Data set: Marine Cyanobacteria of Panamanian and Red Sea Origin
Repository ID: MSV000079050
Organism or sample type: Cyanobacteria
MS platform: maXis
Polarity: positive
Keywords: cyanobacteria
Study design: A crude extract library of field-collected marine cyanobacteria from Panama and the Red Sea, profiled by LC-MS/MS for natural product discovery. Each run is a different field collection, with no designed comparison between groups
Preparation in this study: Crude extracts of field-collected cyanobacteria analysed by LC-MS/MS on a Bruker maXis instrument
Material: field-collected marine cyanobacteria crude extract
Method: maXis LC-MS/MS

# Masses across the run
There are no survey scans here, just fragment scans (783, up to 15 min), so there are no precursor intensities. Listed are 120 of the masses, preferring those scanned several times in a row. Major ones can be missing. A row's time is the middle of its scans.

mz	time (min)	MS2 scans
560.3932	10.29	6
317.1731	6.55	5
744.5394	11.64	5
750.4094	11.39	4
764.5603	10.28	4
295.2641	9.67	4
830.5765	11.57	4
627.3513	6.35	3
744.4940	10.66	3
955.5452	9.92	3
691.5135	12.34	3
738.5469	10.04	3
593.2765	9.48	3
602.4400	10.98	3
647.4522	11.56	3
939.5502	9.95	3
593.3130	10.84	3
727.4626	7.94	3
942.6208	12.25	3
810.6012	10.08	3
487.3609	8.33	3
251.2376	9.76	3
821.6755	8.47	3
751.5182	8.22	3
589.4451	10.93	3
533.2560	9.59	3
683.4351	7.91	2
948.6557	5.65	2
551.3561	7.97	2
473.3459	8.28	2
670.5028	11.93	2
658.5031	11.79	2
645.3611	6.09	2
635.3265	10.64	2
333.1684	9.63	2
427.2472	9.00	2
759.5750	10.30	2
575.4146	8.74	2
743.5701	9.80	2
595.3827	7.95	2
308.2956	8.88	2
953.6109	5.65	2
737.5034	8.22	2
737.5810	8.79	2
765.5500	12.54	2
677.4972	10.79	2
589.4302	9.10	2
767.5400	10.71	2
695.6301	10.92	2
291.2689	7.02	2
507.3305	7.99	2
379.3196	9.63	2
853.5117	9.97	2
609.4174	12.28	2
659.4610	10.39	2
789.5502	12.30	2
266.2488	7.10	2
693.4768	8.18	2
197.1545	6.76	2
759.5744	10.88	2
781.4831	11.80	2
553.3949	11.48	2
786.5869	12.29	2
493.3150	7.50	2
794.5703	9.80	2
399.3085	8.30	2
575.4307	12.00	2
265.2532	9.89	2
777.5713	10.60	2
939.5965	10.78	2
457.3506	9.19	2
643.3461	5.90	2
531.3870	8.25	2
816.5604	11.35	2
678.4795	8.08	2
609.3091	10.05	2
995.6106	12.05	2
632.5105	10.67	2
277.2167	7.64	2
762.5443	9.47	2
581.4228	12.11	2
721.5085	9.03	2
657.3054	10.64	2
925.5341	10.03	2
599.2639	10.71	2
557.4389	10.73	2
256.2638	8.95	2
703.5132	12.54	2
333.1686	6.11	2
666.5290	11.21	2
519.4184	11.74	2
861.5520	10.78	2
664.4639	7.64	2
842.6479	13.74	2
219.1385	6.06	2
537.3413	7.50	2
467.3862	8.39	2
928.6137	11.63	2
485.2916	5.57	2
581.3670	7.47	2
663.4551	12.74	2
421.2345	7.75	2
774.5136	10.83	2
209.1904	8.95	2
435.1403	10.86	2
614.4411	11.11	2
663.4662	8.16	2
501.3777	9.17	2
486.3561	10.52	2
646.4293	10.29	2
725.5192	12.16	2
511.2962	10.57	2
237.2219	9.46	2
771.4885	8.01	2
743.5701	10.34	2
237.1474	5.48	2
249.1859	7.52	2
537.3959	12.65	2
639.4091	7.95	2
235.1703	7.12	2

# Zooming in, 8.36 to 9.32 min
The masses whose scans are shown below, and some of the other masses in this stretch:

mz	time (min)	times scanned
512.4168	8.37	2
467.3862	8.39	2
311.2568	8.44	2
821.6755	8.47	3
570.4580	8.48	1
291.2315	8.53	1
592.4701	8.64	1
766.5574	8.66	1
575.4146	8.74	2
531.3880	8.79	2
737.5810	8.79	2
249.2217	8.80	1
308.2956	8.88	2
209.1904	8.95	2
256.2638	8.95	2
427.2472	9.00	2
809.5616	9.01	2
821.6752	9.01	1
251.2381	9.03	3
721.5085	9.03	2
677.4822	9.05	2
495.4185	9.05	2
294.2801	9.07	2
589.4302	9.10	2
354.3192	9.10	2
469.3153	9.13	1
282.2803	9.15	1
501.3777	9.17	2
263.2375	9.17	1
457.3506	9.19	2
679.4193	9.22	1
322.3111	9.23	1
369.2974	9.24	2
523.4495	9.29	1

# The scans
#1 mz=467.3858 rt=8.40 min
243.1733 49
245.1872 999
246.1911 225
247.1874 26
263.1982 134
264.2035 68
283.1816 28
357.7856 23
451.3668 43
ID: Ion formula probably C30H52NaO2+. Confidence 0.85.

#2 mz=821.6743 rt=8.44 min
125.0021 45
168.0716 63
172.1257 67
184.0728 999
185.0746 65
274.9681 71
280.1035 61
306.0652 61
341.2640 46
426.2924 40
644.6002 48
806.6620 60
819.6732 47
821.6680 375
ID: Ion formula probably C45H94N2O8P+. Confidence 0.62.
Assigned peaks: 184.0728 = C5H15NO4P+; 644.6002 = C42H78NO3+; 821.6680 = C45H94N2O8P+ (precursor)

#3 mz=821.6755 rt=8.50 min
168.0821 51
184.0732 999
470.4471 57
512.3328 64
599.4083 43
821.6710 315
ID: Ion formula probably C45H94N2O8P+. Confidence 0.82.
Assigned peaks: 168.0821 = C12H10N+; 184.0732 = C5H15NO4P+; 512.3328 = C24H51NO8P+; 821.6710 = C45H94N2O8P+ (precursor)

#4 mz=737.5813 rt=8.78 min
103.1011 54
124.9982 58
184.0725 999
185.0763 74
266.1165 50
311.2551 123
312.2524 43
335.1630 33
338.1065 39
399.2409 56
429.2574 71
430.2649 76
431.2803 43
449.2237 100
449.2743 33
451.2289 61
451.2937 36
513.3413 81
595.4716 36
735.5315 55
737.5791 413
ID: Ion formula probably C39H82N2O8P+. Confidence 0.53.
Assigned peaks: 184.0725 = C5H15NO4P+; 311.2551 = C19H35O3+; 312.2524 = C18H34NO3+; 429.2574 = C19H42O8P+; 431.2803 = C19H44O8P+; 737.5791 = C39H82N2O8P+ (precursor)

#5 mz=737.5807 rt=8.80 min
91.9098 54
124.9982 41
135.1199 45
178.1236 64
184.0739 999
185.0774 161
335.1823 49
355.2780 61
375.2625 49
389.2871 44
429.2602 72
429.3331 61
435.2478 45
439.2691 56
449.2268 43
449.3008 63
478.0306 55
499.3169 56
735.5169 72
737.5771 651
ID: Ion formula probably C39H82N2O8P+. Confidence 0.85.
Assigned peaks: 178.1236 = C11H16NO+; 429.2602 = C19H42O8P+; 429.3331 = C23H45N2O5+; 449.3008 = C23H46O6P+; 499.3169 = C22H48N2O8P+; 737.5771 = C39H82N2O8P+ (precursor)

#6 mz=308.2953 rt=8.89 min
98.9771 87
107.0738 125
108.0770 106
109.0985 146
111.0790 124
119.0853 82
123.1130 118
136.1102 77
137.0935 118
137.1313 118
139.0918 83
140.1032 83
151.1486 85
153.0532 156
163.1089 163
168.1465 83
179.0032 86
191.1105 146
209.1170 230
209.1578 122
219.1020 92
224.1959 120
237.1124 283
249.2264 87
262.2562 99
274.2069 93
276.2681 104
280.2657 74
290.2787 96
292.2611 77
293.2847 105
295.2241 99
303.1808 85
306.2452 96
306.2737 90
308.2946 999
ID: Ion formula probably C20H38NO+. This spectrum alone may not be enough to confirm it.

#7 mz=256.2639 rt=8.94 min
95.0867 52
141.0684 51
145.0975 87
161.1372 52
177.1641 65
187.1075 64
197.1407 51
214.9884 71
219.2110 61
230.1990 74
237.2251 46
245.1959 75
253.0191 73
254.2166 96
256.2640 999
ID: Ion formula probably C16H34NO+. This scan alone may not settle the call.

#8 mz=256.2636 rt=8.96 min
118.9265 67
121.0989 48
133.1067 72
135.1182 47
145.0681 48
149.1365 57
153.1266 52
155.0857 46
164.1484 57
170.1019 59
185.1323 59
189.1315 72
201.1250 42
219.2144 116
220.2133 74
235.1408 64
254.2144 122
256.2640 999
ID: Ion formula probably C16H34NO+. This scan alone may not settle the call.

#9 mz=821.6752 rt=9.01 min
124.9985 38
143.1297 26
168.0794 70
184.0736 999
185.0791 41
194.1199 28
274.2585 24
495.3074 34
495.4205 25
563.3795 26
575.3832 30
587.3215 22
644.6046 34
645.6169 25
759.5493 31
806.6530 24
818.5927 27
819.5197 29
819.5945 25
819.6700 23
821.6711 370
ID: Ion formula probably C45H94N2O8P+. Confidence 0.62.

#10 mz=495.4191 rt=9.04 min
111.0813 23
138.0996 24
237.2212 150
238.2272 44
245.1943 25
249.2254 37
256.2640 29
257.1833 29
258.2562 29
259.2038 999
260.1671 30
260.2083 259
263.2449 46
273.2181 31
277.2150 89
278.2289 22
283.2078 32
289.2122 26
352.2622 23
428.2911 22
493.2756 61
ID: The ion is C32H56NaO2+. Confidence 0.98.

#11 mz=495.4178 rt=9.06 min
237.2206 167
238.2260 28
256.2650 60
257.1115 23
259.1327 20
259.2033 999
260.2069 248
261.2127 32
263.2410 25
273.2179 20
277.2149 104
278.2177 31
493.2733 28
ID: The ion is C32H56NaO2+. Confidence 0.98.

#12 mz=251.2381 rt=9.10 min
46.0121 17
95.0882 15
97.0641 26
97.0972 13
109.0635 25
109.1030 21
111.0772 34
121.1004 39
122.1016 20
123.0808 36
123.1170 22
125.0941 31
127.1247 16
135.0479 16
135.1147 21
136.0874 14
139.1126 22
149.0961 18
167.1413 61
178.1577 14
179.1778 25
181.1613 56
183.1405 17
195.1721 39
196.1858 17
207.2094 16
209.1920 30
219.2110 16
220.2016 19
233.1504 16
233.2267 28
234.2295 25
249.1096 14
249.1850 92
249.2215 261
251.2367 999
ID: Ion formula probably C17H31O+.

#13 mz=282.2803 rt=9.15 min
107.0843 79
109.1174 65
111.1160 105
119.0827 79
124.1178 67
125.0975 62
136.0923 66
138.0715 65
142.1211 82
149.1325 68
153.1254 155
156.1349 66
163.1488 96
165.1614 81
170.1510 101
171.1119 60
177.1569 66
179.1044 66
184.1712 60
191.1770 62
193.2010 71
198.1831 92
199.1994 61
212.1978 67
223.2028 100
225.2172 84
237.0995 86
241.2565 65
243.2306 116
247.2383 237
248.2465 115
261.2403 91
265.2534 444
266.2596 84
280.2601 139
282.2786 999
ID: Likely the lipid FA 18:1 amide (C18H35NO, [M+H]+).

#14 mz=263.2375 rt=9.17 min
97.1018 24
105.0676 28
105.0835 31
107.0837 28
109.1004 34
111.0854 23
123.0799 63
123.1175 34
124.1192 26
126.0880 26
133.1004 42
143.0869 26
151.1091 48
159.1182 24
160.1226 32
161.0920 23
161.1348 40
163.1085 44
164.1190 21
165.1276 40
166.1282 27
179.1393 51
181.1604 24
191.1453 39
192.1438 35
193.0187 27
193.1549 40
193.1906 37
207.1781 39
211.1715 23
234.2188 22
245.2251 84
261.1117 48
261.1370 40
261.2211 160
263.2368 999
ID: Ion formula probably C18H31O+.

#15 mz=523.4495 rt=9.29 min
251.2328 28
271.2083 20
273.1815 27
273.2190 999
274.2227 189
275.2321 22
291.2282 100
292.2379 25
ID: Ion formula probably C34H60NaO2+. Confidence 0.68.
Assigned peaks: 291.2282 = C17H32NaO2+

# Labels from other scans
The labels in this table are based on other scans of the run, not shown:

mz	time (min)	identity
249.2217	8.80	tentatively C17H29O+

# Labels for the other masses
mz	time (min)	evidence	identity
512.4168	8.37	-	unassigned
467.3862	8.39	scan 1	tentatively C30H52NaO2+
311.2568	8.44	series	probably a PEG-type polymer or detergent, one of a series with steps of C2H4O
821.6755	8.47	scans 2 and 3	tentatively C45H94N2O8P+
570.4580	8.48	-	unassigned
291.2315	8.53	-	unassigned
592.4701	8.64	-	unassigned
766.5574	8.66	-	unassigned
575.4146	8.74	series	probably a PEG-type polymer or detergent, one of a series with steps of C2H4O
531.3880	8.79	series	probably a PEG-type polymer or detergent, one of a series with steps of C2H4O
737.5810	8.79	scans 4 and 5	tentatively C39H82N2O8P+
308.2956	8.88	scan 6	tentatively C20H38NO+
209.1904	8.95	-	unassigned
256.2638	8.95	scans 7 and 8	tentatively C16H34NO+
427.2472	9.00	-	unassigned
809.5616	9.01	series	probably a PEG-type polymer or detergent, one of a series with steps of C2H4O
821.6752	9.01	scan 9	tentatively C45H94N2O8P+
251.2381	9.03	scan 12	tentatively C17H31O+
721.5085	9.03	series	probably a PEG-type polymer or detergent, one of a series with steps of C2H4O
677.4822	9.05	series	probably a PEG-type polymer or detergent, one of a series with steps of C2H4O
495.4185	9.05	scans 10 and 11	C32H56NaO2+
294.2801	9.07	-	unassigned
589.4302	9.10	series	probably a PEG-type polymer or detergent, one of a series with steps of C2H4O
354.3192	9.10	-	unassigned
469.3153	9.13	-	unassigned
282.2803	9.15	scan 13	likely FA 18:1 amide, C18H35NO [M+H]+, usually a lab contaminant
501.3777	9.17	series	probably a PEG-type polymer or detergent, one of a series with steps of C2H4O
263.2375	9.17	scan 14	tentatively C18H31O+
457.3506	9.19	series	probably a PEG-type polymer or detergent, one of a series with steps of C2H4O
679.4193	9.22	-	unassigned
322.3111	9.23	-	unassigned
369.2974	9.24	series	probably a PEG-type polymer or detergent, one of a series with steps of C2H4O
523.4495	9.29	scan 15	tentatively C34H60NaO2+